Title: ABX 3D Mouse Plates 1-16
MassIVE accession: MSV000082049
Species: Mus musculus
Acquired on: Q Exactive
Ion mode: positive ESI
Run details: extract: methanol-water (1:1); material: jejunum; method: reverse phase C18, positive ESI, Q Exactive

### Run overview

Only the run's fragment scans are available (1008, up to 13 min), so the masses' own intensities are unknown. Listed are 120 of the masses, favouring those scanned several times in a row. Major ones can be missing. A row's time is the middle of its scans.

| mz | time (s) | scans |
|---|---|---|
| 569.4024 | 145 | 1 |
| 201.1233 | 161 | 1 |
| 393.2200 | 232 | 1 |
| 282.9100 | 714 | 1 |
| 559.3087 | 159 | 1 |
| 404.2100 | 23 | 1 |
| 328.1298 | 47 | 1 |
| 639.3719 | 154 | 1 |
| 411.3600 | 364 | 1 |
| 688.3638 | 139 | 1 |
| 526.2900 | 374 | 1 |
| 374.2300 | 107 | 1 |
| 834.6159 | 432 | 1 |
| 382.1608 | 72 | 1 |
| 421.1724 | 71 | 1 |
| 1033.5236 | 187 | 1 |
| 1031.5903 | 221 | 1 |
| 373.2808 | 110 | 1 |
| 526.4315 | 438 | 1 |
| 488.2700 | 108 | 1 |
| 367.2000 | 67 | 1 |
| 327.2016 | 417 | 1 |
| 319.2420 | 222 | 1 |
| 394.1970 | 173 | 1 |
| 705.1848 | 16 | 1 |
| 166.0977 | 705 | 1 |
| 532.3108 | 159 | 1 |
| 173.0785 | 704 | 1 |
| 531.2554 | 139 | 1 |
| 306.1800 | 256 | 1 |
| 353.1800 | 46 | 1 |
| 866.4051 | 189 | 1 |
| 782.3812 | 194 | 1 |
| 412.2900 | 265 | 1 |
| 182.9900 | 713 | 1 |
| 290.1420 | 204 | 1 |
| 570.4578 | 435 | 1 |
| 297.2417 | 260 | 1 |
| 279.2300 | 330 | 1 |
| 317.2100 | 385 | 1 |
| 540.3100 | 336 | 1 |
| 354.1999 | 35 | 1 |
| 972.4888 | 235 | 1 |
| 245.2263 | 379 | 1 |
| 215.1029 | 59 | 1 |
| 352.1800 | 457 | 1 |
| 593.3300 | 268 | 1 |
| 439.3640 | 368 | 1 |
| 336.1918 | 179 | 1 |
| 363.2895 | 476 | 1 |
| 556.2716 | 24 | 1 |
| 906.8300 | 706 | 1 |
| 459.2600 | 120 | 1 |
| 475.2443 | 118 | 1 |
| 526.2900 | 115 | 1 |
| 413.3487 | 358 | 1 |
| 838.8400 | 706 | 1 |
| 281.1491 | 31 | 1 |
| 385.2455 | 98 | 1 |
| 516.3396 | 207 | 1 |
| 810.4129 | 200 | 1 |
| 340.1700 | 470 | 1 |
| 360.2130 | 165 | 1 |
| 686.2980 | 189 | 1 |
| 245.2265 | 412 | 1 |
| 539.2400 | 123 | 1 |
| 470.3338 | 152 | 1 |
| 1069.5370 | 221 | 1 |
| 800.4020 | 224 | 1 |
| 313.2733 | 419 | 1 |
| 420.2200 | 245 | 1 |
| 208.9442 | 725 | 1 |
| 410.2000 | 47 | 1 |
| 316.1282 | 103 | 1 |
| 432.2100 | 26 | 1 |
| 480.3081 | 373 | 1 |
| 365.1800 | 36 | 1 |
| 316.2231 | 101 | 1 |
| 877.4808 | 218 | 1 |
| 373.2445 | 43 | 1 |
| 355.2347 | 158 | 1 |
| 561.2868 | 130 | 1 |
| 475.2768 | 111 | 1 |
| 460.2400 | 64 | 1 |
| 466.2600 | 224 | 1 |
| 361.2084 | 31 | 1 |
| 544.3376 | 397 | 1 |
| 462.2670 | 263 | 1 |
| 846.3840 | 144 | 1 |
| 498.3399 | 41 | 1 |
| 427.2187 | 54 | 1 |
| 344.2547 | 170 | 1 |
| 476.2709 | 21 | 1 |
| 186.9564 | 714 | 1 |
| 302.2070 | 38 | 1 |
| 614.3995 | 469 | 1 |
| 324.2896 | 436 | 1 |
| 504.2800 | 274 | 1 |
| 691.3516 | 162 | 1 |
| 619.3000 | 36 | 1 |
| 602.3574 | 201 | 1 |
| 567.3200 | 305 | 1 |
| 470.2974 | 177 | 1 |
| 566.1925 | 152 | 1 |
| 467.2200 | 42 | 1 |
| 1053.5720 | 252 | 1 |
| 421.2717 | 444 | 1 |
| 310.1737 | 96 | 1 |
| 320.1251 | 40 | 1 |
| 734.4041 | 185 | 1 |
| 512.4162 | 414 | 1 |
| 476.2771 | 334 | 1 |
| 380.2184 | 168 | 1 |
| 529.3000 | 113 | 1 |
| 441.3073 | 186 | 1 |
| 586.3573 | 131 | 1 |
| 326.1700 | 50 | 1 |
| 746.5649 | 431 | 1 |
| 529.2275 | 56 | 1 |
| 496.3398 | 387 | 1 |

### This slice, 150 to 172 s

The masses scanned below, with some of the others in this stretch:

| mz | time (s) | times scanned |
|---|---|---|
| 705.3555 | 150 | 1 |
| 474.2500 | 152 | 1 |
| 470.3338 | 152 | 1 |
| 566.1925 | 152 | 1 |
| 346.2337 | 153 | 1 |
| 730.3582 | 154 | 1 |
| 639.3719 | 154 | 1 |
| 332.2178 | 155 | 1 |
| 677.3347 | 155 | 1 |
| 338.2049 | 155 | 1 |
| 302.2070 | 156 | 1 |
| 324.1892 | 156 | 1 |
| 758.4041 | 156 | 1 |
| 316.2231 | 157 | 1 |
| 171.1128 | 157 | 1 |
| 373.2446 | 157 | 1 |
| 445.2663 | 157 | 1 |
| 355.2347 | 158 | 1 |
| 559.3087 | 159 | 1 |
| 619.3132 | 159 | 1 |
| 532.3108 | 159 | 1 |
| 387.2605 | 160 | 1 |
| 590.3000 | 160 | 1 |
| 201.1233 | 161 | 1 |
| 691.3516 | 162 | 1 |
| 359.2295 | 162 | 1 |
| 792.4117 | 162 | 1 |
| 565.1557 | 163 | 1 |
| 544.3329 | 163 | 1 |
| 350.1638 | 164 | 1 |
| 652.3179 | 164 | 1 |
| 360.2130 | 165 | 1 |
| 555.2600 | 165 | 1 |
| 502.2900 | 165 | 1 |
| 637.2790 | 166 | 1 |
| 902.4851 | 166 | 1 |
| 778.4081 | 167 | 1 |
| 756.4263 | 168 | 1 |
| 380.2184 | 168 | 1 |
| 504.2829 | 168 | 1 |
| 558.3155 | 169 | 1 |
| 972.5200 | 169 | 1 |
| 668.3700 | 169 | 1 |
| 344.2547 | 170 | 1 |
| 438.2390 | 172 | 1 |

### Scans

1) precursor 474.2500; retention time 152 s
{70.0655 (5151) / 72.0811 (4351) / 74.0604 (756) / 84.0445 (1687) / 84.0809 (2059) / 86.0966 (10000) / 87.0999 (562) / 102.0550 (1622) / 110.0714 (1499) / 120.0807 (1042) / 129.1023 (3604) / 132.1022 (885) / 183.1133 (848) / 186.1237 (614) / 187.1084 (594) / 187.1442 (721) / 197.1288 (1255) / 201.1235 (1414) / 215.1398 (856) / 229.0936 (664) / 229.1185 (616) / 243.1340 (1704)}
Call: Small ions: 86.0966 C5H12N+, 84.0809 C5H10N+, 84.0445 C4H6NO+, 72.0811 C4H10N+, 70.0655 C4H8N+. Commonly read as 86.0966 (leucine or isoleucine immonium), 84.0809 (lysine or pipecolate immonium), 84.0445 (glutamate or glutamine fragment), though other structures fit. Formula: undetermined. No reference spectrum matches.

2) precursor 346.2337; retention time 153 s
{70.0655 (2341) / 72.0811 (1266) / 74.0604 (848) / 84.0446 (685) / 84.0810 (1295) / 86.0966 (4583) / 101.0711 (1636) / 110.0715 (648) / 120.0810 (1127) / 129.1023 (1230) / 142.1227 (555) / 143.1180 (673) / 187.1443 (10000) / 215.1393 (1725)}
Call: C16H32N3O5+; most likely C16H31N3O5 as [M+H]+. No structure assigned. Estimated probability 1.00.
Structure candidates for C16H31N3O5 [M+H]+, most likely first: Thr-Ile-Ile, CCC(C)C(NC(=O)C(NC(=O)C(N)C(C)O)C(C)CC)C(=O)O (0.18) | Thr-Leu-Ile, CCC(C)C(NC(=O)C(CC(C)C)NC(=O)C(N)C(C)O)C(=O)O (0.05) | Thr-Ile-Leu, CCC(C)C(NC(=O)C(N)C(C)O)C(=O)NC(CC(C)C)C(=O)O (0.04) | something else (0.73)

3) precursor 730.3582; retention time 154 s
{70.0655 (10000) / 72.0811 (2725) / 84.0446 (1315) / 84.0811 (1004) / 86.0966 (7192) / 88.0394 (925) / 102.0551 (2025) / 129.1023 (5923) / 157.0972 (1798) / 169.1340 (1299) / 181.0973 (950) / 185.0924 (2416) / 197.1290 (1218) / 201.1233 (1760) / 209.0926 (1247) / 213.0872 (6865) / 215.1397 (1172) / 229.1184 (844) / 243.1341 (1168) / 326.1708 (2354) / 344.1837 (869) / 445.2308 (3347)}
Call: Small ions: 157.0972 C7H13N2O2+, 102.0551 C4H8NO2+, 86.0966 C5H12N+, 72.0811 C4H10N+, 70.0655 C4H8N+. Commonly read as 86.0966 (leucine or isoleucine immonium), 70.0655 (proline immonium), though other structures fit. Formula: undetermined. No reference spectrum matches.

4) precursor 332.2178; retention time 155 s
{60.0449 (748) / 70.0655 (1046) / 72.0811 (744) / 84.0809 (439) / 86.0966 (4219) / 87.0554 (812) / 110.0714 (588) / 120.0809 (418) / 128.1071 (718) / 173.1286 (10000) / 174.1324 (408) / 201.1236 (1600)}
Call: C15H30N3O5+; most likely C15H29N3O5 as [M+H]+. No structure assigned. Estimated probability 0.98. Class: Carboxylic acids and derivatives.
Structure candidates for C15H29N3O5 [M+H]+, most likely first: Ser-Ile-Ile, CCC(C)C(NC(=O)C(NC(=O)C(N)CO)C(C)CC)C(=O)O (0.16) | Ser-Ile-Leu, CCC(C)C(NC(=O)C(N)CO)C(=O)NC(CC(C)C)C(=O)O (0.10) | Ser-Leu-Leu, CC(C)CC(NC(=O)C(CC(C)C)NC(=O)C(N)CO)C(=O)O (0.04) | Ser-Leu-Ile, CCC(C)C(NC(=O)C(CC(C)C)NC(=O)C(N)CO)C(=O)O (0.04) | something else (0.66)

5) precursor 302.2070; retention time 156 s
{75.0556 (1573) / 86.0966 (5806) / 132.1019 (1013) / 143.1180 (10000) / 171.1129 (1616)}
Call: C14H28N3O4+; most likely C14H27N3O4 as [M+H]+. No structure assigned. Estimated probability 0.99.
Structure candidates for C14H27N3O4 [M+H]+, most likely first: Gly-Ile-Ile, CCC(C)C(NC(=O)C(NC(=O)CN)C(C)CC)C(=O)O (0.17) | Gly-Leu-Ile, CCC(C)C(NC(=O)C(CC(C)C)NC(=O)CN)C(=O)O (0.05) | Gly-Ile-Leu, CCC(C)C(NC(=O)CN)C(=O)NC(CC(C)C)C(=O)O (0.04) | something else (0.74)

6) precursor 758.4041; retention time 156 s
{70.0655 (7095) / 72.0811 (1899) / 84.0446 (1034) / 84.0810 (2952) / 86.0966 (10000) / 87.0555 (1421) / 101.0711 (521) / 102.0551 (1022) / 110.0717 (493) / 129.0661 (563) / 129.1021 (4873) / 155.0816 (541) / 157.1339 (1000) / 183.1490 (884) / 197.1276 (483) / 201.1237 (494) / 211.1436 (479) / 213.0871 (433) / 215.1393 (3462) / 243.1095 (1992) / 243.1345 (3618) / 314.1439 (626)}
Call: Ion formula probably C32H56N9O12+. Estimated probability 0.85.

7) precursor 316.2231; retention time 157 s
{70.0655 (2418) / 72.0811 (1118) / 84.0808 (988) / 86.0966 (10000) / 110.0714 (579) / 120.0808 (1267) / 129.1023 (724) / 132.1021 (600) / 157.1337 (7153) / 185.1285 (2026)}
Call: [M+H]+ of C15H29N3O4; a weak lead is Ala-Leu-Ile, CCC(C)C(NC(=O)C(CC(C)C)NC(=O)C(C)N)C(=O)O or something close to it. Estimated probability 0.51.

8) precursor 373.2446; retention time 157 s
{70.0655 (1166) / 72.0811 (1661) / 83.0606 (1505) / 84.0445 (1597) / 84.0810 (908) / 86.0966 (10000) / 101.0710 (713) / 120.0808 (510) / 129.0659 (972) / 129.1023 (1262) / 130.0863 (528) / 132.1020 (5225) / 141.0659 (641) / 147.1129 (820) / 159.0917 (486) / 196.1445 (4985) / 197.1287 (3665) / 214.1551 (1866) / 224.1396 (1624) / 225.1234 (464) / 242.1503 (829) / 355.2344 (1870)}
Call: Losses from the precursor: H2O to 355.2344. C17H33N4O5+; most likely C17H32N4O5 as [M+H]+. No structure assigned. Estimated probability 0.98.
Structure candidates for C17H32N4O5 [M+H]+, most likely first: Gln-Ile-Leu, CCC(C)C(NC(=O)C(N)CCC(N)=O)C(=O)NC(CC(C)C)C(=O)O (0.08) | Gln-Leu-Ile, CCC(C)C(NC(=O)C(CC(C)C)NC(=O)C(N)CCC(N)=O)C(=O)O (0.05) | Gln-Leu-Leu, CC(C)CC(NC(=O)C(CC(C)C)NC(=O)C(N)CCC(N)=O)C(=O)O (0.05) | something else (0.82)

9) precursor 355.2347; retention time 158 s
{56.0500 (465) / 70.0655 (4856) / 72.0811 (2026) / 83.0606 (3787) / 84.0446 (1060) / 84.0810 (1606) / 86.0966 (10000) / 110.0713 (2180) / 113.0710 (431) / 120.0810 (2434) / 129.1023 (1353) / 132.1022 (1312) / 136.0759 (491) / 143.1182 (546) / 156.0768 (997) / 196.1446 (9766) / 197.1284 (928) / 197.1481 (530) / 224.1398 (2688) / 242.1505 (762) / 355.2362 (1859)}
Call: Elutes with scan 8, and together they fit one molecule, C17H32N4O5, as [M+H]+ there and [M+H-H2O]+ here. That would make the ion C17H31N4O4+.

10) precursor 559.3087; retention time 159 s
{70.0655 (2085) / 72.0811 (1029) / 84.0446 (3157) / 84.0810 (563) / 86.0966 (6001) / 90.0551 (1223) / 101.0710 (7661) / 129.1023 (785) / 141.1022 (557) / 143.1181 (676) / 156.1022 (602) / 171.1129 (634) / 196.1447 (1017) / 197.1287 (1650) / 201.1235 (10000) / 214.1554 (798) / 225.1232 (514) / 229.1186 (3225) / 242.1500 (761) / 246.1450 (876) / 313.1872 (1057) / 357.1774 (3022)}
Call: C24H43N6O9+; most likely C24H42N6O9 as [M+H]+. No structure assigned. Estimated probability 0.81.
Structure candidates for C24H42N6O9 [M+H]+, most likely first: CC(C)CC(NC(=O)C(N)CC(=O)O)C(=O)NC(CCC(N)=O)C(=O)NC(CC(C)C)C(=O)NC(C)C(=O)O (in silico) (0.10) | something else (0.90)

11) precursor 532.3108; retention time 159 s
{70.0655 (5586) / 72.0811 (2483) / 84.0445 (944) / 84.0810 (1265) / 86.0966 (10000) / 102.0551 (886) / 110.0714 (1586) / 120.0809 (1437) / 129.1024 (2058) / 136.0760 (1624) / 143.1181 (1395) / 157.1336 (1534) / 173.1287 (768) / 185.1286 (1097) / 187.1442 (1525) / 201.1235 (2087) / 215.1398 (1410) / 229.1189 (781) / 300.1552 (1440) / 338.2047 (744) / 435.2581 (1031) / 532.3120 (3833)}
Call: C25H43N5NaO6+; most likely C25H43N5O6 as [M+Na]+. No structure assigned. Estimated probability 0.74.

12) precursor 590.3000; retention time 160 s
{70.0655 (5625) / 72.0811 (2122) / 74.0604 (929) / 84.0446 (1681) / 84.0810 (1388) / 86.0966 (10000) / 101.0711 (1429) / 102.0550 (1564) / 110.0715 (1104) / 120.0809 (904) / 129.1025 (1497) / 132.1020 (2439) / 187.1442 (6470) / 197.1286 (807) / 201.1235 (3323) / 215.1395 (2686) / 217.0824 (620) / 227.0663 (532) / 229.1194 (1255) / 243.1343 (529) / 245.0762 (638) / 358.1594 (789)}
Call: Small ions: 132.1020 C6H14NO2+, 86.0966 C5H12N+, 84.0446 C4H6NO+, 72.0811 C4H10N+, 70.0655 C4H8N+. Commonly read as 86.0966 (leucine or isoleucine immonium), 84.0446 (glutamate or glutamine fragment), 70.0655 (proline immonium), though other structures fit. Formula: undetermined. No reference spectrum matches.

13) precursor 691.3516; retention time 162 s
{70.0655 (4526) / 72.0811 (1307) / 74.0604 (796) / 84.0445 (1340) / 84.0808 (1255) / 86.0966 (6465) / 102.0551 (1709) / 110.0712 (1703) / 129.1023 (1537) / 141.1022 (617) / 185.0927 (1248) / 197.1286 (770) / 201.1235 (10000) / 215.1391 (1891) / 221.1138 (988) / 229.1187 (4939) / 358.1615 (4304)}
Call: Ion formula probably C29H51N6O13+. Estimated probability 0.82.

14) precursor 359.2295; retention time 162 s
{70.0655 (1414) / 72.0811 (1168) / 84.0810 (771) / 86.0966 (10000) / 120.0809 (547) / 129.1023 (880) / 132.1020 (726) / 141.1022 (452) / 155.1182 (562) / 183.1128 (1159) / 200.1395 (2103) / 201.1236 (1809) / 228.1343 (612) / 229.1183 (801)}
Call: [M+H]+ of C16H30N4O5; a weak lead is Asn-Leu-Ile, CCC(C)C(NC(=O)C(CC(C)C)NC(=O)C(N)CC(N)=O)C(=O)O or something close to it. Estimated probability 0.52.

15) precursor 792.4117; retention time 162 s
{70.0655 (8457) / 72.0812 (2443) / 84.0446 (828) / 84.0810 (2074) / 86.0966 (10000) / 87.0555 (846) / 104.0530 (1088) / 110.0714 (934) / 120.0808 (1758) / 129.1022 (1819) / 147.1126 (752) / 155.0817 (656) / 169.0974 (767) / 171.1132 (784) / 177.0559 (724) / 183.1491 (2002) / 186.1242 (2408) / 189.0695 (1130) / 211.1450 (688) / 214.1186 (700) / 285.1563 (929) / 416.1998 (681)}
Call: Ion formula probably C33H62N9O9S2+. Estimated probability 0.71.

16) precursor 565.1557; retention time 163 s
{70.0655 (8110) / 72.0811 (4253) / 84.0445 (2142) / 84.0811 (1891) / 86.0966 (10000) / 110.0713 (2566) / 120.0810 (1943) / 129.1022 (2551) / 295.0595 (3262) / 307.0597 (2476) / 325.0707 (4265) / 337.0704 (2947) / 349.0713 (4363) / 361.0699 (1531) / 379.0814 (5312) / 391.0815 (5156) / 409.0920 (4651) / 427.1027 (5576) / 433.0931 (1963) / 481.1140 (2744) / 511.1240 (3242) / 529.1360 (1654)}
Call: Losses from the precursor: 2 H2O to 529.1360, 3 H2O to 511.1240. Small ions: 110.0713 C5H8N3+, 86.0966 C5H12N+, 84.0445 C4H6NO+, 72.0811 C4H10N+, 70.0655 C4H8N+. Commonly read as 110.0713 (histidine immonium), 86.0966 (leucine or isoleucine immonium), 84.0445 (glutamate or glutamine fragment), though other structures fit. Formula: undetermined. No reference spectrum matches.

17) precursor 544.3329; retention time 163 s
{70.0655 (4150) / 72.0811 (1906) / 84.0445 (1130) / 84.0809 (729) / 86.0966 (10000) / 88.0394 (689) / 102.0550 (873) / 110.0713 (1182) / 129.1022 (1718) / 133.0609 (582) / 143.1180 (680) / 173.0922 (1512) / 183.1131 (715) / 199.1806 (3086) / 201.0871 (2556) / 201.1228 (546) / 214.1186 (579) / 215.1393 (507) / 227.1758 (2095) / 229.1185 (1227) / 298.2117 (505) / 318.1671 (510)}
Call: C25H46N5O8+; most likely C25H45N5O8 as [M+H]+. No structure assigned. Estimated probability 0.90.

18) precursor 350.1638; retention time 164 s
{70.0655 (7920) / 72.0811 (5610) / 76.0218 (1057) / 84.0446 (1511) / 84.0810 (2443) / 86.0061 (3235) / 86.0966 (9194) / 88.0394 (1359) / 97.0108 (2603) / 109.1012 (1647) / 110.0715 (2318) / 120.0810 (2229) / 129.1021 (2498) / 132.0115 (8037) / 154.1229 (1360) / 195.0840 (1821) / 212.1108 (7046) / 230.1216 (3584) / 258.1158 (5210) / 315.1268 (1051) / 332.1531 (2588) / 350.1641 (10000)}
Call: Losses from the precursor: H2O to 332.1531, H2O + NH3 to 315.1268. C15H28NO6S+; most likely C15H27NO6S as [M+H]+. No structure assigned. Estimated probability 0.90.
Structure candidates for C15H27NO6S [M+H]+, most likely first: O=C(CCCCCCCC1NC(C(=O)O)CS1)OCC(O)CO (in silico) (0.21) | something else (0.79)

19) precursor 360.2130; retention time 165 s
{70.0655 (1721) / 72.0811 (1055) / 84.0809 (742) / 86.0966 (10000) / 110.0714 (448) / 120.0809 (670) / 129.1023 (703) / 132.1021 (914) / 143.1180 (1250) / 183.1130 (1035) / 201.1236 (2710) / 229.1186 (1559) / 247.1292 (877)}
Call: C16H30N3O6+; most likely C16H29N3O6 as [M+H]+. No structure assigned. Estimated probability 0.97.
Structure candidates for C16H29N3O6 [M+H]+, most likely first: Ile-Asp-Ile, CCC(C)C(N)C(=O)NC(CC(=O)O)C(=O)NC(C(=O)O)C(C)CC (0.13) | Leu-Asp-Ile, CCC(C)C(NC(=O)C(CC(=O)O)NC(=O)C(N)CC(C)C)C(=O)O (0.08) | Ile-Asp-Leu, CCC(C)C(N)C(=O)NC(CC(=O)O)C(=O)NC(CC(C)C)C(=O)O (0.06) | Leu-Asp-Leu, CC(C)CC(N)C(=O)NC(CC(=O)O)C(=O)NC(CC(C)C)C(=O)O (0.06) | something else (0.67)

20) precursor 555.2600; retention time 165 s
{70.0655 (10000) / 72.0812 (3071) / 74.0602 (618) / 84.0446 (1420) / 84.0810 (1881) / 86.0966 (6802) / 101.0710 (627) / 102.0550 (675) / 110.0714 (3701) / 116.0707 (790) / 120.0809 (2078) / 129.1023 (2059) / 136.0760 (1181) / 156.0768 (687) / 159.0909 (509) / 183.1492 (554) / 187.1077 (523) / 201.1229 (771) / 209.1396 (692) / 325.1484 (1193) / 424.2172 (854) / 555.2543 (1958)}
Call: Small ions: 120.0809 C8H10N+, 110.0714 C5H8N3+, 86.0966 C5H12N+, 72.0812 C4H10N+, 70.0655 C4H8N+. Commonly read as 120.0809 (phenylalanine immonium), 110.0714 (histidine immonium), 86.0966 (leucine or isoleucine immonium), though other structures fit. Ranked ion formulas (unconfirmed): C32H35N4O5+, score 0.09. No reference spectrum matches.

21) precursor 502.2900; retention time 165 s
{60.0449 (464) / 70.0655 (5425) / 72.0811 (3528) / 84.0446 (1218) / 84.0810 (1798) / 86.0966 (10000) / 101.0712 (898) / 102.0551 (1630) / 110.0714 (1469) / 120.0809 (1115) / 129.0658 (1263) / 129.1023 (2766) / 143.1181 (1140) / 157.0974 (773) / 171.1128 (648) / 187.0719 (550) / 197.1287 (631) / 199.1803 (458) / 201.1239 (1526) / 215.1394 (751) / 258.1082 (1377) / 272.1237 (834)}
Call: Ion formula probably C22H40N5O8+. Estimated probability 0.68.

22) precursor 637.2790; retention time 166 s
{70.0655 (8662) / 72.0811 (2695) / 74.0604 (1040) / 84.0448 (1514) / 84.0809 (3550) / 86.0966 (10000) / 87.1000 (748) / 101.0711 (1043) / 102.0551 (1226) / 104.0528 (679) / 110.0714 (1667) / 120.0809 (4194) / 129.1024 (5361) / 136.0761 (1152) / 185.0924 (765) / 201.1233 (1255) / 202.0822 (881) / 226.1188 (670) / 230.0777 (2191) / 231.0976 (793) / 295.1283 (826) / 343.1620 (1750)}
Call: C28H41N6O11+; most likely C28H40N6O11 as [M+H]+. No structure assigned. Estimated probability 0.80.
Structure candidates for C28H40N6O11 [M+H]+, most likely first: CCC(C)C(NC(=O)C(CC(=O)O)NC(=O)C(N)CC(N)=O)C(=O)NC(Cc1ccccc1)C(=O)NC(CCC(=O)O)C(=O)O (in silico) (0.15) | something else (0.85)

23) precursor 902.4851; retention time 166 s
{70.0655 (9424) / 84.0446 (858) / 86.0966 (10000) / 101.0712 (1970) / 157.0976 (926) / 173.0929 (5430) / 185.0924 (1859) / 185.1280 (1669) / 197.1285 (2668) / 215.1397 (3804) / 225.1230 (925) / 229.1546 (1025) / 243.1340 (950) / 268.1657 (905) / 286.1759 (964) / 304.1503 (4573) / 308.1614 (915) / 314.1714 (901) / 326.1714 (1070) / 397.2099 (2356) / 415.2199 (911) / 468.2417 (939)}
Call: Ion formula probably C39H68N9O15+. Estimated probability 0.66.

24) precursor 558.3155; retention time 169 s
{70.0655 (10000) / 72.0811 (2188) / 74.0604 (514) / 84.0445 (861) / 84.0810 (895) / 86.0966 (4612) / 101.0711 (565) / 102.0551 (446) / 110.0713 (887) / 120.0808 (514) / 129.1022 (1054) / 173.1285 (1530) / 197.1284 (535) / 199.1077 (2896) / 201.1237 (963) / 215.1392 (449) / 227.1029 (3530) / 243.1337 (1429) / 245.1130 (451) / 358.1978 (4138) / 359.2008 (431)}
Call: C25H44N5O9+; most likely C25H43N5O9 as [M+H]+. No structure assigned. Estimated probability 0.80.

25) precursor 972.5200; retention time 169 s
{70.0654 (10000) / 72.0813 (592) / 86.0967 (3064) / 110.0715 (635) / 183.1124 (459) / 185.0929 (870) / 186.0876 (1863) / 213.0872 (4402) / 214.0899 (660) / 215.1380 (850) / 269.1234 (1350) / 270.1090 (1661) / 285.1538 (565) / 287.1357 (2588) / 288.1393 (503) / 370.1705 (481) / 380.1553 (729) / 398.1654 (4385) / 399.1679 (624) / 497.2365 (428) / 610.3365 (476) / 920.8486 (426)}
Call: Small ions: 110.0715 C5H8N3+, 86.0967 C5H12N+, 72.0813 C4H10N+, 70.0654 C4H8N+. Commonly read as 86.0967 (leucine or isoleucine immonium), 70.0654 (proline immonium), though other structures fit. Formula: undetermined. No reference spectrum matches.

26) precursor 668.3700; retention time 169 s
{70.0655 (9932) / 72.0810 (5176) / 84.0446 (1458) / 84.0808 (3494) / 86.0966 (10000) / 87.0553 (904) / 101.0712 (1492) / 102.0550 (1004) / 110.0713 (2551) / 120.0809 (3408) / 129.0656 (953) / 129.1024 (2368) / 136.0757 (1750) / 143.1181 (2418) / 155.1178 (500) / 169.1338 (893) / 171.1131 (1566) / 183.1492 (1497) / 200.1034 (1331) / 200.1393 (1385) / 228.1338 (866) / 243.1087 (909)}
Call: Small ions: 120.0809 C8H10N+, 86.0966 C5H12N+, 84.0808 C5H10N+, 72.0810 C4H10N+, 70.0655 C4H8N+. Commonly read as 120.0809 (phenylalanine immonium), 86.0966 (leucine or isoleucine immonium), 84.0808 (lysine or pipecolate immonium), though other structures fit. Formula: undetermined. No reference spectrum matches.

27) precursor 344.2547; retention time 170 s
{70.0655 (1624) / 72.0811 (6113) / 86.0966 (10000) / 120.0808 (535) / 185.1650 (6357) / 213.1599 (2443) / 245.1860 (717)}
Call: C17H34N3O4+; most likely C17H33N3O4 as [M+H]+. No structure assigned. Estimated probability 0.99.
Structure candidates for C17H33N3O4 [M+H]+, most likely first: Val-Ile-Ile, CCC(C)C(NC(=O)C(NC(=O)C(N)C(C)C)C(C)CC)C(=O)O (0.06) | Val-Ile-Leu, CCC(C)C(NC(=O)C(N)C(C)C)C(=O)NC(CC(C)C)C(=O)O (0.04) | Val-Leu-Ile, CCC(C)C(NC(=O)C(CC(C)C)NC(=O)C(N)C(C)C)C(=O)O (0.03) | something else (0.87)

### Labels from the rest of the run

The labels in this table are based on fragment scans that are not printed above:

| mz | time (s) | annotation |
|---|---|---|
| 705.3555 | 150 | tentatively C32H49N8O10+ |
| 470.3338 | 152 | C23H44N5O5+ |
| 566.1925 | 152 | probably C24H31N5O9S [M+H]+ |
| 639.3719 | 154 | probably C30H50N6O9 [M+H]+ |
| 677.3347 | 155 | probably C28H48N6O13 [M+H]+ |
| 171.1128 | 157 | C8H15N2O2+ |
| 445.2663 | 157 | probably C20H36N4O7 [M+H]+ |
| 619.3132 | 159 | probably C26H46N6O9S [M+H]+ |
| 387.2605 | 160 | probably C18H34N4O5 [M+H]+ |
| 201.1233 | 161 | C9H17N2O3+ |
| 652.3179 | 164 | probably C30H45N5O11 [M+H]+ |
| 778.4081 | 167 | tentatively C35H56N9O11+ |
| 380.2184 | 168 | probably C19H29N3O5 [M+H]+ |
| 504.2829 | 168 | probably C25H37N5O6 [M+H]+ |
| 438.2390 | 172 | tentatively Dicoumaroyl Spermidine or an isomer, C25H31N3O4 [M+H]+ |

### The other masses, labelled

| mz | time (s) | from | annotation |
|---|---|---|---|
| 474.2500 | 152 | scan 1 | unknown |
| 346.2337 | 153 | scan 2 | probably C16H31N3O5 [M+H]+ |
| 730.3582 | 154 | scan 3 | unknown |
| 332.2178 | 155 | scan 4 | probably C15H29N3O5 [M+H]+ |
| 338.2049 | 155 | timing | probably [M+Na]+ of the molecule that gives 316.2231 (tentatively Ala-Leu-Ile or an isomer) |
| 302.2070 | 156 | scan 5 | probably C14H27N3O4 [M+H]+ |
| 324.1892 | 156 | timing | probably [M+Na]+ of the molecule that gives 302.2070 (C14H27N3O4) |
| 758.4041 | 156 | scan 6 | tentatively C32H56N9O12+ |
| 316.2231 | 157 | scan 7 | tentatively Ala-Leu-Ile or an isomer, C15H29N3O4 [M+H]+ |
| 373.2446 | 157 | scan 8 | probably C17H32N4O5 [M+H]+ |
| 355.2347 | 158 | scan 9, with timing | probably [M+H-H2O]+ of the molecule that gives 373.2446 (C17H32N4O5) |
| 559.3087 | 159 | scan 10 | probably C24H42N6O9 [M+H]+ |
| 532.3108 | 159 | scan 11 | probably C25H43N5O6 [M+Na]+ |
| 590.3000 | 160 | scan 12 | unknown |
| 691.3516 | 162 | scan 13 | tentatively C29H51N6O13+ |
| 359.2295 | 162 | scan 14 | tentatively Asn-Leu-Ile or an isomer, C16H30N4O5 [M+H]+ |
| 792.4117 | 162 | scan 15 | tentatively C33H62N9O9S2+ |
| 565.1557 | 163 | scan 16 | unknown |
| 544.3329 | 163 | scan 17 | probably C25H45N5O8 [M+H]+ |
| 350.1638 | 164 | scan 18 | probably C15H27NO6S [M+H]+ |
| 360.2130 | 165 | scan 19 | probably C16H29N3O6 [M+H]+ |
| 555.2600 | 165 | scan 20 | unknown |
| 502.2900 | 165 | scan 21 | tentatively C22H40N5O8+ |
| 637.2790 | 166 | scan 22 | probably C28H40N6O11 [M+H]+ |
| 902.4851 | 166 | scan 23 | tentatively C39H68N9O15+ |
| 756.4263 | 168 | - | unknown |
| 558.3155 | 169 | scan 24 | probably C25H43N5O9 [M+H]+ |
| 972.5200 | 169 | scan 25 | unknown |
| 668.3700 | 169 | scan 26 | unknown |
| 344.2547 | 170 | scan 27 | probably C17H33N3O4 [M+H]+ |

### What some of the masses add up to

- At 156 s, 2 masses probably come from one molecule, C14H27N3O4: 302.2070 [M+H]+ and 324.1892 [M+Na]+.
- At 157 s, 2 masses probably come from one molecule, tentatively Ala-Leu-Ile or an isomer (C15H29N3O4): 316.2231 [M+H]+ and 338.2049 [M+Na]+.
- At 157 s, 2 masses probably come from one molecule, C17H32N4O5: 373.2446 [M+H]+ and 355.2347 [M+H-H2O]+.